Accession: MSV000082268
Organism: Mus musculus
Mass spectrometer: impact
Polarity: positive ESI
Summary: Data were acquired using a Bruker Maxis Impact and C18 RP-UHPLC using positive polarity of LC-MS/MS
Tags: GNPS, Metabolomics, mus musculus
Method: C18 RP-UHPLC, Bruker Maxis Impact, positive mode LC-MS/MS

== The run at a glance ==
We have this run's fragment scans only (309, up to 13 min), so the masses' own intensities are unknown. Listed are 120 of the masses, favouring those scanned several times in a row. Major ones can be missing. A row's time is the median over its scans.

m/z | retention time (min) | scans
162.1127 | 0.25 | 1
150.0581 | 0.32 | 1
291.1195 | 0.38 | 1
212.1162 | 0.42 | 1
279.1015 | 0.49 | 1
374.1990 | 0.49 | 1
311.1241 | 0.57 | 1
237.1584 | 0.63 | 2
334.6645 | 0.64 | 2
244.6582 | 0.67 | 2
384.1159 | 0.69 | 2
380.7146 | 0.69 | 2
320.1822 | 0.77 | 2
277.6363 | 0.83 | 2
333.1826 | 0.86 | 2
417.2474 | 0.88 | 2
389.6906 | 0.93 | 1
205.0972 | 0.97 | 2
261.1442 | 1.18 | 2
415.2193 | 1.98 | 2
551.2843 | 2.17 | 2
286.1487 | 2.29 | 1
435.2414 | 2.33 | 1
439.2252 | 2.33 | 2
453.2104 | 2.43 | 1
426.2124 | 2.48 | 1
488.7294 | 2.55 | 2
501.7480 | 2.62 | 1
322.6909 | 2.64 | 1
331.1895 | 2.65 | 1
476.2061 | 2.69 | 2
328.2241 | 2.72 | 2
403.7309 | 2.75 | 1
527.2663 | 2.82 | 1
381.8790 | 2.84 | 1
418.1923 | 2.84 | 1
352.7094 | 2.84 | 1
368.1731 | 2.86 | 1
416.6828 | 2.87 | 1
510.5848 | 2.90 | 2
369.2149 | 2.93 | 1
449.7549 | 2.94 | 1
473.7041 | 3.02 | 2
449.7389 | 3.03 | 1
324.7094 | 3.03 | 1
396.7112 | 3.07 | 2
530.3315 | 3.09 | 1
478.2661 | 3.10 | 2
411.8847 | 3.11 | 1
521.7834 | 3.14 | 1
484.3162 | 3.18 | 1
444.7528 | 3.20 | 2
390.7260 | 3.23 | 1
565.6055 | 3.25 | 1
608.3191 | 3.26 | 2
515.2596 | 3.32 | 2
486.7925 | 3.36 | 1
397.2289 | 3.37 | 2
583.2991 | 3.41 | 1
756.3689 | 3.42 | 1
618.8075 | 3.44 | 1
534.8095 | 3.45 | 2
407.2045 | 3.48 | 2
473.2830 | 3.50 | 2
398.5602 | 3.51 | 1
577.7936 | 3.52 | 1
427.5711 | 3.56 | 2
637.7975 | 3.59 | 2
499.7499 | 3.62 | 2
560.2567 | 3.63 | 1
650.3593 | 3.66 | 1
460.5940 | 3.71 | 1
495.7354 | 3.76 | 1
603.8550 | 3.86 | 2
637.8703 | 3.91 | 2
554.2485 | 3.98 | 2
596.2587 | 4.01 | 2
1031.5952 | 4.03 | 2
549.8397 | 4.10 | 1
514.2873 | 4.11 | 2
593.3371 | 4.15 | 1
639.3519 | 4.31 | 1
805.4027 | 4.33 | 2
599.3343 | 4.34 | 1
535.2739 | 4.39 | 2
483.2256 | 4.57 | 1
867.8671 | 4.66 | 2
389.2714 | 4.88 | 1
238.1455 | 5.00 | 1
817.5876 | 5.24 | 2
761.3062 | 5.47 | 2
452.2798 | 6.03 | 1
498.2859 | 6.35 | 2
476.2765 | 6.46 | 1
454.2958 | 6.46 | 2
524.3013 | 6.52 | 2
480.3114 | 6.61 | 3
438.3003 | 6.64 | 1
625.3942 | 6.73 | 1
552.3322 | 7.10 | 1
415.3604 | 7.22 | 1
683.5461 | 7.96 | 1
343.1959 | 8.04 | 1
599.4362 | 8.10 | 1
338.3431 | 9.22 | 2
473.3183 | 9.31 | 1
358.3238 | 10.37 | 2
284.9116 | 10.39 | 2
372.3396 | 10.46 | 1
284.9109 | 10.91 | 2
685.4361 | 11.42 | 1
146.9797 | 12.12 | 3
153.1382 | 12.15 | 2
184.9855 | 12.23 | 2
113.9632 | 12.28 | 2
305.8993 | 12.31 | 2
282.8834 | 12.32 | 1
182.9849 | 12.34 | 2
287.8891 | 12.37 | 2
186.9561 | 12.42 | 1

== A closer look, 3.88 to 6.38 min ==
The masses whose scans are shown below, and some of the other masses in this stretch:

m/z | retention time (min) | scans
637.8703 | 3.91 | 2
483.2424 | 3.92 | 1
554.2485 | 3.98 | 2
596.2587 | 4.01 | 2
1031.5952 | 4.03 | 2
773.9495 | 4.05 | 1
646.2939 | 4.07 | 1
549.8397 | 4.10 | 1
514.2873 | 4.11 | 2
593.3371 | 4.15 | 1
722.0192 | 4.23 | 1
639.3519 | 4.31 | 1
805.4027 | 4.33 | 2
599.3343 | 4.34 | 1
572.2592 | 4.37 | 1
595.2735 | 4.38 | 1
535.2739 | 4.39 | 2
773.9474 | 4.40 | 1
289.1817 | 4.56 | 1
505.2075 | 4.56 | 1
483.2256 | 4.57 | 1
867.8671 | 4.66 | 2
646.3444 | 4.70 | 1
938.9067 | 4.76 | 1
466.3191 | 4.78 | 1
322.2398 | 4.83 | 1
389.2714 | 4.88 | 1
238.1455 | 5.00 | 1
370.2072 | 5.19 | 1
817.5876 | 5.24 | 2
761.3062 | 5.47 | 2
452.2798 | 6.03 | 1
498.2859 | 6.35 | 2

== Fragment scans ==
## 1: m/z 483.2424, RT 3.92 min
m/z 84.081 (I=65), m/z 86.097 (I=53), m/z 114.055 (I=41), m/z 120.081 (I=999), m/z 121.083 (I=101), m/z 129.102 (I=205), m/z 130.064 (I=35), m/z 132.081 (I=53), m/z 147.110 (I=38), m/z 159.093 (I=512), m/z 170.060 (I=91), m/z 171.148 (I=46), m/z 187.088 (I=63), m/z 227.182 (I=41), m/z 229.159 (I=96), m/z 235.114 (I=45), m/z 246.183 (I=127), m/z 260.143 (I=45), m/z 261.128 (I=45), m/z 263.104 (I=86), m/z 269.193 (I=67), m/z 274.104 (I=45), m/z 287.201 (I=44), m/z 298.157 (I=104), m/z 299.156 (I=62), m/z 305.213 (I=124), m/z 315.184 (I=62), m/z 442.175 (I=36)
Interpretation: By mass alone: 132.081 C9H10N+, 86.097 C5H12N+, 84.081 C5H10N+.

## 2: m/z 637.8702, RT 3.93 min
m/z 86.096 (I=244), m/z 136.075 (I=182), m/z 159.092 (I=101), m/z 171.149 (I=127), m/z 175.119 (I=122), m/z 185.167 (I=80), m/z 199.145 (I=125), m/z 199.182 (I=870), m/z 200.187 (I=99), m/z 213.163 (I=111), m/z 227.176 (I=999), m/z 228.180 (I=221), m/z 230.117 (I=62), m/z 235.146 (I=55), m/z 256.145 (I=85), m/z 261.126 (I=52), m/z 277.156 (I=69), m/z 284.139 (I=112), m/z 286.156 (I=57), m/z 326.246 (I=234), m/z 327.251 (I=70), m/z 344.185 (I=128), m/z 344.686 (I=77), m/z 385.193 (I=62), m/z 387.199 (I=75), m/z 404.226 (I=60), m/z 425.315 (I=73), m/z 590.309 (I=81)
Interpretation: By mass alone: 159.092 C10H11N2+, 86.096 C5H12N+. Often a marker: 86.096 (leucine or isoleucine immonium); isomers are possible.

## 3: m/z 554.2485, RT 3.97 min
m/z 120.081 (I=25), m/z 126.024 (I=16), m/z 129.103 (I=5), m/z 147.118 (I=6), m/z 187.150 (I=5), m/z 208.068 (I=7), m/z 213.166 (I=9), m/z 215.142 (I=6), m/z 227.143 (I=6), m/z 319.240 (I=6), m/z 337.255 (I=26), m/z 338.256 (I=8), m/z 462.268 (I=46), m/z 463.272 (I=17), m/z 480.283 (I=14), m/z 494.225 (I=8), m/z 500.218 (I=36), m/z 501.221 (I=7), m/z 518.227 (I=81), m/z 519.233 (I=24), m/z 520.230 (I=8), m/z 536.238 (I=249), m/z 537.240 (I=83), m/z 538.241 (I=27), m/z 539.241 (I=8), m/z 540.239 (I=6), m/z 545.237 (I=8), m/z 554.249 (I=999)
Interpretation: Precursor loses H2O to 536.238, 2 H2O to 518.227.

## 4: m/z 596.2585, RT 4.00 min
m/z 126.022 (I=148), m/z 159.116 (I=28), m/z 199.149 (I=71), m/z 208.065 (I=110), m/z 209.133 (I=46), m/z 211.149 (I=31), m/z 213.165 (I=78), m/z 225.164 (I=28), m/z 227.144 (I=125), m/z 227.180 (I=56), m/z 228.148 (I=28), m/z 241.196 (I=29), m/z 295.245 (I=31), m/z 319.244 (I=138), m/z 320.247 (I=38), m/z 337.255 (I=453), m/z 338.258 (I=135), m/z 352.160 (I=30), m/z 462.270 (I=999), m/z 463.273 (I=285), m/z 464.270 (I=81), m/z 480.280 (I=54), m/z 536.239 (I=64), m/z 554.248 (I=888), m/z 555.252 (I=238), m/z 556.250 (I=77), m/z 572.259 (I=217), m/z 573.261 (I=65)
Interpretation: C26H46NO10S2+; most likely C26H45NO10S2 as [M+H]+. No structure assigned. (p = 0.88). Class: Steroids and steroid derivatives.
Peak assignments: 126.022 C2H8NO3S+; 199.149 C15H19+; 208.065 C7H14NO4S+; 209.133 C16H17+; 213.165 C16H21+; 227.144 C16H19O+; 227.180 C17H23+; 464.270 C22H42NO7S+; 554.248 C24H44NO9S2+
Structure candidates for C26H45NO10S2 [M+H]+, most likely first: 0.45 3-Sulfocholyltaurine, CC(CCC(=O)NCCS(=O)(=O)O)C1CCC2C3C(O)CC4CC(OS(=O)(=O)O)CCC4(C)C3CC(O)C12C; 0.07 CC(CCC(=O)NCCS(=O)(=O)O)C1CCC2C3C(OS(=O)(=O)O)CC4CC(O)CCC4(C)C3CC(O)C12C; 0.48 other

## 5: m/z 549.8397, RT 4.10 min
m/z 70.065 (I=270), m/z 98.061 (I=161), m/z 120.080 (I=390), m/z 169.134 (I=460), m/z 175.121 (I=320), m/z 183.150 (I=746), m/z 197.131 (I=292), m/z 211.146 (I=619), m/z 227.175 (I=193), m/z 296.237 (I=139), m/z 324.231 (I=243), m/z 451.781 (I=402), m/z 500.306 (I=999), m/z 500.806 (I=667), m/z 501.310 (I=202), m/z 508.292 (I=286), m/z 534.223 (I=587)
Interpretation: By mass alone: 98.061 C5H8NO+, 70.065 C4H8N+. Often a marker: 70.065 (proline immonium); isomers are possible.

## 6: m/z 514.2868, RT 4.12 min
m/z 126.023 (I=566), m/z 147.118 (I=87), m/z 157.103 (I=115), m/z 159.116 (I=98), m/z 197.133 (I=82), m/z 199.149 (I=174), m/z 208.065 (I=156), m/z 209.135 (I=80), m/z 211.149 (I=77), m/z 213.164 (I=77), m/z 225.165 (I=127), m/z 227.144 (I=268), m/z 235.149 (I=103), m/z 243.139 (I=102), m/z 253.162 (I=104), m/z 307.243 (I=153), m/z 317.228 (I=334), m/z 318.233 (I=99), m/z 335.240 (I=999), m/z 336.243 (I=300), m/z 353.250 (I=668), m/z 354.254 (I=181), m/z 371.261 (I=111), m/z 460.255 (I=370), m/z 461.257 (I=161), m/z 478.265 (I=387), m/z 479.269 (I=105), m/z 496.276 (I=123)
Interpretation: [M+H]+ of C26H43NO7S, probably 7-oxo-taurodeoxycholate, CC(CCC(=O)NCCS(=O)(=O)O)C1CCC2C3C(=O)CC4CC(O)CCC4(C)C3CC(O)C12C. (p = 0.70). Class: Steroids and steroid derivatives.
Peak assignments: 126.023 C2H8NO3S+; 147.118 C11H15+; 159.116 C12H15+; 197.133 C15H17+; 199.149 C15H19+; 208.065 C7H14NO4S+; 211.149 C16H19+; 213.164 C16H21+; 225.165 C17H21+; 227.144 C16H19O+; 235.149 C18H19+; 243.139 C16H19O2+; 253.162 C15H25OS+; 307.243 C23H31+; 317.228 C24H29+; 335.240 C21H35OS+; 353.250 C21H37O2S+; 460.255 C26H38NO4S+; 478.265 C26H40NO5S+; 496.276 C26H42NO6S+
Structure candidates for C26H43NO7S [M+H]+, most likely first: 0.70 7-oxo-taurodeoxycholate, CC(CCC(=O)NCCS(=O)(=O)O)C1CCC2C3C(=O)CC4CC(O)CCC4(C)C3CC(O)C12C; 0.30 other

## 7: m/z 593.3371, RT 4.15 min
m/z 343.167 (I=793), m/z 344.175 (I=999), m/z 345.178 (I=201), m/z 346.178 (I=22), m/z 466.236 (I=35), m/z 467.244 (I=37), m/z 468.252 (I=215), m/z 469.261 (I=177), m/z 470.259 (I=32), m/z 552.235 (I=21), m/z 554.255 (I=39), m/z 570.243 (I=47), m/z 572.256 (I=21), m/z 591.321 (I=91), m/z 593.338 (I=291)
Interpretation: C33H45N4O6+; most likely C33H44N4O6 as [M+H]+. No structure assigned. (p = 0.73). Class: Tetrapyrroles and derivatives.
Peak assignments: 343.167 C19H23N2O4+; 344.175 C19H24N2O4+•; 469.261 C28H37O6+; 593.338 precursor
Structure candidates for C33H44N4O6 [M+H]+, most likely first: 0.16 CCC1=C(C)C(Cc2[nH]c(C=C3N=C(CC4NC(=O)C(C)C4CC)C(C)=C3CCC(=O)O)c(CCC(=O)O)c2C)NC1=O (in silico); 0.84 other

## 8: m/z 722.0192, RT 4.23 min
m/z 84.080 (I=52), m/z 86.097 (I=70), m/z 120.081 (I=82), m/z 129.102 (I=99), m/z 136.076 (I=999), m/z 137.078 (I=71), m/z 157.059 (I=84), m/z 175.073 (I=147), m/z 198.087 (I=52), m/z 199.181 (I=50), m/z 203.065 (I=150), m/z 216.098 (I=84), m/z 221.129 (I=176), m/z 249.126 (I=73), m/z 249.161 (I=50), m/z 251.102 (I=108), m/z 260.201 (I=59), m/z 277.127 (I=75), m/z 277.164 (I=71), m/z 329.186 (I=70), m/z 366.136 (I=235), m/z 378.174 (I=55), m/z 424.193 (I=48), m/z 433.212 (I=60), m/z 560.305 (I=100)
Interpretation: By mass alone: 86.097 C5H12N+, 84.080 C5H10N+.

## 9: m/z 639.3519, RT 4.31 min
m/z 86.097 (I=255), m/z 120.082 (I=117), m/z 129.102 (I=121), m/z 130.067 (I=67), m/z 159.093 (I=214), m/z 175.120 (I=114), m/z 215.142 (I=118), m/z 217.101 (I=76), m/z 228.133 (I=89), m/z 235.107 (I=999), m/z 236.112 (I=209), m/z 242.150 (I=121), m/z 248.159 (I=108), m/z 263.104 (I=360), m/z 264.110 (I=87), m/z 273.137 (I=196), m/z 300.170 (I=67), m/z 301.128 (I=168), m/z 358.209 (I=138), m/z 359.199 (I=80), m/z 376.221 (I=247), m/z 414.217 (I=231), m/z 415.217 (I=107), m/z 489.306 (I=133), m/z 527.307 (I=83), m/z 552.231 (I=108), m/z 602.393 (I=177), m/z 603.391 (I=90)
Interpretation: By mass alone: 86.097 C5H12N+. Often a marker: 86.097 (leucine or isoleucine immonium); isomers are possible.

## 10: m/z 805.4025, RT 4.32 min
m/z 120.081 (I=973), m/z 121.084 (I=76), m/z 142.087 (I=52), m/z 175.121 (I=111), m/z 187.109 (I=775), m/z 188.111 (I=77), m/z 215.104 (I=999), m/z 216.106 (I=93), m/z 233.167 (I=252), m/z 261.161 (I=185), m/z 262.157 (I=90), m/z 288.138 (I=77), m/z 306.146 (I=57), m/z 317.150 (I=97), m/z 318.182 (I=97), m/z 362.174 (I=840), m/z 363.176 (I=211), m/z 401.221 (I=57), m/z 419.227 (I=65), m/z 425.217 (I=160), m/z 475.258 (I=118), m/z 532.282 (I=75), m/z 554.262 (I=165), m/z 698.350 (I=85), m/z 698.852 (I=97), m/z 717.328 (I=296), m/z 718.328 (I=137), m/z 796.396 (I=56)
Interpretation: By mass alone: 142.087 C7H12NO2+.

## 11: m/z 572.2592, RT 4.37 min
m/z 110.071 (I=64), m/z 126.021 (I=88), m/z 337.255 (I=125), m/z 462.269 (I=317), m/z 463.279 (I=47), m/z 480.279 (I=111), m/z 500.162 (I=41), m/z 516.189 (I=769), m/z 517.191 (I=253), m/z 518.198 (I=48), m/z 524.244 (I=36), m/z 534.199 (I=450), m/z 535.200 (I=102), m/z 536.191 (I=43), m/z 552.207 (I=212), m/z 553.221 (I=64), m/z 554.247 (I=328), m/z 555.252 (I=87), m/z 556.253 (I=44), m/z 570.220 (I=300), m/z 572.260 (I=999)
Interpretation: Precursor loses H2O to 554.247. By mass alone: 110.071 C5H8N3+.

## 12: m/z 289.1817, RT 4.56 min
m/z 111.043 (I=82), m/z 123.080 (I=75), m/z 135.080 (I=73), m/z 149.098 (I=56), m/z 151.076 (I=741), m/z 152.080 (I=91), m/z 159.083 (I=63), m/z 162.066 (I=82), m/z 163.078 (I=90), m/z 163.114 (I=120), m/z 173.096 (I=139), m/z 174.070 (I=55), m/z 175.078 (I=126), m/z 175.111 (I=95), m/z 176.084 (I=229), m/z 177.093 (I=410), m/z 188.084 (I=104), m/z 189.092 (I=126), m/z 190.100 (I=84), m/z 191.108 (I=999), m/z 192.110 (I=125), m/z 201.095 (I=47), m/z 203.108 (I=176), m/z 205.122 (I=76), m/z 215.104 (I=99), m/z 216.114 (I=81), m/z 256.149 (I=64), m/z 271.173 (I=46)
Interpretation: C18H25O3+; most likely C18H24O3 as [M+H]+. No structure assigned. (p = 0.87).
Peak assignments: 111.043 C6H7O2+; 151.076 C9H11O2+; 173.096 C12H13O+; 175.111 C12H15O+; 176.084 C11H12O2+•; 188.084 C12H12O2+•; 189.092 C12H13O2+; 191.108 C12H15O2+; 203.108 C13H15O2+; 205.122 C13H17O2+

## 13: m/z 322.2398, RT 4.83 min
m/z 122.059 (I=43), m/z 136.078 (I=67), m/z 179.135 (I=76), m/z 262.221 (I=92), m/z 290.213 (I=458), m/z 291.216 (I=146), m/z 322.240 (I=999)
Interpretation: C19H32NO3+; most likely C19H31NO3 as [M+H]+. No structure assigned. A better scan would help confirm this. (p = 0.91).
Peak assignments: 290.213 C18H28NO2+; 322.240 precursor
Structure candidates for C19H31NO3 [M+H]+, most likely first: 0.09 Penicolinate D, COC(=O)c1ccc(CCCCCCCCCCC(C)O)cn1; 0.03 CCCCCCCCC1CCC(O)c2[nH]c(C)c(OC)c(=O)c21; 0.88 other

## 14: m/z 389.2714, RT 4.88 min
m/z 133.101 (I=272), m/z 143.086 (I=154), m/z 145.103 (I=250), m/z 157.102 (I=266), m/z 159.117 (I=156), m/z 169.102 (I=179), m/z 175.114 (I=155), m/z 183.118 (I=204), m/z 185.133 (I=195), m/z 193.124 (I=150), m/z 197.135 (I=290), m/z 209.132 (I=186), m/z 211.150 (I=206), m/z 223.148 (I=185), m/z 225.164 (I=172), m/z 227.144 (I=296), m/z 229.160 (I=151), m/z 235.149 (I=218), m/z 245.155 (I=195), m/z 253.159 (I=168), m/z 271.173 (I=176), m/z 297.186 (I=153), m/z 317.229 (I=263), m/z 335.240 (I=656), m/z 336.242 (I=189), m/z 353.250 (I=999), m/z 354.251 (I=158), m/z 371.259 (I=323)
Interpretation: [M+H-H2O]+ of C24H38O5, probably 7-Ketodeoxycholic acid, CC(CCC(=O)O)C1CCC2C3C(=O)CC4CC(O)CCC4(C)C3CC(O)C12C. (p = 0.74). Class: Steroids and steroid derivatives.
Peak assignments: 133.101 C10H13+; 143.086 C11H11+; 157.102 C12H13+; 159.117 C12H15+; 169.102 C13H13+; 183.118 C14H15+; 185.133 C14H17+; 193.124 C12H17O2+; 209.132 C16H17+; 225.164 C17H21+; 227.144 C16H19O+; 229.160 C16H21O+; 245.155 C16H21O2+; 317.229 C24H29+; 353.250 C24H33O2+; 371.259 C24H35O3+
Structure candidates, most likely first: 0.74 7-Ketodeoxycholic acid, CC(CCC(=O)O)C1CCC2C3C(=O)CC4CC(O)CCC4(C)C3CC(O)C12C as [M+H-H2O]+; 0.04 9(11),(5beta)-Cholenic acid-3alpha-ol-12-one, CC(CCC(=O)O)C1CCC2C3CCC4CC(O)CCC4(C)C3=CC(=O)C12C as [M+H]+; 0.22 other

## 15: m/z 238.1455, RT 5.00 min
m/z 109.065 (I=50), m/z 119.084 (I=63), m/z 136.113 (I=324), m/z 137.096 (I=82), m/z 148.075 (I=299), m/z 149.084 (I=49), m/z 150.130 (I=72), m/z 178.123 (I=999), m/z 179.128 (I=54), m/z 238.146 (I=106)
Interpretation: C13H20NO3+; most likely C13H19NO3 as [M+H]+. No structure assigned. (p = 0.85).
Peak assignments: 109.065 C7H9O+; 136.113 C9H14N+; 137.096 C9H13O+; 148.075 C9H10NO+; 178.123 C11H16NO+; 238.146 precursor

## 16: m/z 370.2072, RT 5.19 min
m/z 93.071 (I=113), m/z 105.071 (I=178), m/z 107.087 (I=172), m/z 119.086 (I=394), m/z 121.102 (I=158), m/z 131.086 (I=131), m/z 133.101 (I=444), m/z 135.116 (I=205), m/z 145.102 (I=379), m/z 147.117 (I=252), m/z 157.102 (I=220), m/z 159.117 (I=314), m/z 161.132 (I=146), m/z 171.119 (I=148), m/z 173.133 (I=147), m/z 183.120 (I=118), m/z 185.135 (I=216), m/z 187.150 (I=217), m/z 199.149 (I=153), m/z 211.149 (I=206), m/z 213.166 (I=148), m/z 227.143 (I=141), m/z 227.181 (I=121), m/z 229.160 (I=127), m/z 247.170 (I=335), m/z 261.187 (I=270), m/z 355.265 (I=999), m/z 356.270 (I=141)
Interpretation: By mass alone: 173.133 C13H17+, 159.117 C12H15+, 157.102 C12H13+, 147.117 C11H15+, 145.102 C11H13+, 133.101 C10H13+, 131.086 C10H11+, 121.102 C9H13+, 119.086 C9H11+, 107.087 C8H11+, 105.071 C8H9+.

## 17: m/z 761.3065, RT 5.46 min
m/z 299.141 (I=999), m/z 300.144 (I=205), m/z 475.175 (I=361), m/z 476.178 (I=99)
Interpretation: Tentatively Bilirubin glucuronide, C=CC1=C(C)C(=Cc2[nH]c(Cc3[nH]c(C=C4NC(=O)C(C)=C4C=C)c(C)c3CCC(=O)O)c(CCC(=O)OC3OC(C(=O)O)C(O)C(O)C3O)c2C)NC1=O or a related isomer (C39H44N4O12, [M+H]+). (p = 0.53). Class: Tetrapyrroles and derivatives.
Peak assignments: 299.141 C17H19N2O3+
Structure candidates for C39H44N4O12 [M+H]+, most likely first: 0.23 Bilirubin glucuronide, C=CC1=C(C)C(=Cc2[nH]c(Cc3[nH]c(C=C4NC(=O)C(C)=C4C=C)c(C)c3CCC(=O)O)c(CCC(=O)OC3OC(C(=O)O)C(O)C(O)C3O)c2C)NC1=O; 0.21 mono(glucosyluronic acid)bilirubin, C=CC1=C(C)C(=Cc2[nH]c(Cc3[nH]c(C=C4NC(=O)C(C)=C4C=C)c(C)c3CCC(=O)OC3OC(C(=O)O)C(O)C(O)C3O)c(CCC(=O)O)c2C)NC1=O; 0.03 C=CC1=C(C)C(=Cc2[nH]c(Cc3[nH]c(C=C4NC(=O)C(C)=C4C=C)c(C)c3CCC(=O)O)c(CCC(=O)OC3C(O)C(O)OC(C(=O)O)C3O)c2C)NC1=O; 0.03 C=CC1=C(C)C(=Cc2[nH]c(Cc3[nH]c(C=C4NC(=O)C(C)=C4C=C)c(C)c3CCC(=O)O)c(CCC(=O)OC3C(O)OC(C(=O)O)C(O)C3O)c2C)NC1=O; 0.50 other

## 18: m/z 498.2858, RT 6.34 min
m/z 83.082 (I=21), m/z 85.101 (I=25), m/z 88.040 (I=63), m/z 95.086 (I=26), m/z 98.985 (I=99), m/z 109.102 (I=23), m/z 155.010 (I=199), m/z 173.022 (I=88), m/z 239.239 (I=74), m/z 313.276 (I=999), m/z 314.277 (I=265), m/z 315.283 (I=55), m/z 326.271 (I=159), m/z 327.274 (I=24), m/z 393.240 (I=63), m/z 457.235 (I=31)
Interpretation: Likely the lipid LPS 16:0 (C22H44NO9P, [M+H]+). (p = 0.76).
Peak assignments: 88.040 C3H6NO2+; 98.985 H4O4P+; 155.010 C3H8O5P+; 173.022 C3H10O6P+; 239.239 C16H31O+; 313.276 C19H37O3+; 326.271 C19H36NO3+; 393.240 C19H38O6P+

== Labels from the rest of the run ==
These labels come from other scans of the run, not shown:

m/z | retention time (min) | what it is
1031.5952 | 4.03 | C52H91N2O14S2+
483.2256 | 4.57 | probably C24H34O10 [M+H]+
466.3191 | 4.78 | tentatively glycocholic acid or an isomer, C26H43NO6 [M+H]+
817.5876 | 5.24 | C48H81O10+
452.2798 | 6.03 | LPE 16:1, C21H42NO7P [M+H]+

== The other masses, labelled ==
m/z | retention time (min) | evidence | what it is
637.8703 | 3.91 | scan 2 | no label
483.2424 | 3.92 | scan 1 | no label
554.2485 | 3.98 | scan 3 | no label
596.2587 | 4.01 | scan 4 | probably C26H45NO10S2 [M+H]+
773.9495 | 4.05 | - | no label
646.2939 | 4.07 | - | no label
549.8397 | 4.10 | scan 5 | no label
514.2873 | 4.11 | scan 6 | likely 7-oxo-taurodeoxycholate, C26H43NO7S [M+H]+
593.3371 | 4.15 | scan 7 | probably C33H44N4O6 [M+H]+
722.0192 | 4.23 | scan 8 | no label
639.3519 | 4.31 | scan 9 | no label
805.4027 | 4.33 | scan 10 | no label
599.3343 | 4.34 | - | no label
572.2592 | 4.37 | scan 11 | no label
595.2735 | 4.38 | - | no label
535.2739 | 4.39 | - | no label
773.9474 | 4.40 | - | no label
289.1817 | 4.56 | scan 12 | probably C18H24O3 [M+H]+
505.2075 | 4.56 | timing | probably [M+Na]+ of the molecule that gives 483.2256 (C24H34O10)
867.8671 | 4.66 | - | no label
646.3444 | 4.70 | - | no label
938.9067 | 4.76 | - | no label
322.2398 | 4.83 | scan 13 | probably C19H31NO3 [M+H]+
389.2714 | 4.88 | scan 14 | likely 7-Ketodeoxycholic acid, C24H38O5 [M+H-H2O]+
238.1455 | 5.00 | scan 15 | probably C13H19NO3 [M+H]+
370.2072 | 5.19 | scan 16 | no label
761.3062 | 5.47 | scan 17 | tentatively Bilirubin glucuronide or an isomer, C39H44N4O12 [M+H]+
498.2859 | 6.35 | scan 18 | likely LPS 16:0, C22H44NO9P [M+H]+

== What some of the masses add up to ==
- At 4.57 min, 2 masses probably come from one molecule, C24H34O10: 483.2256 [M+H]+ and 505.2075 [M+Na]+.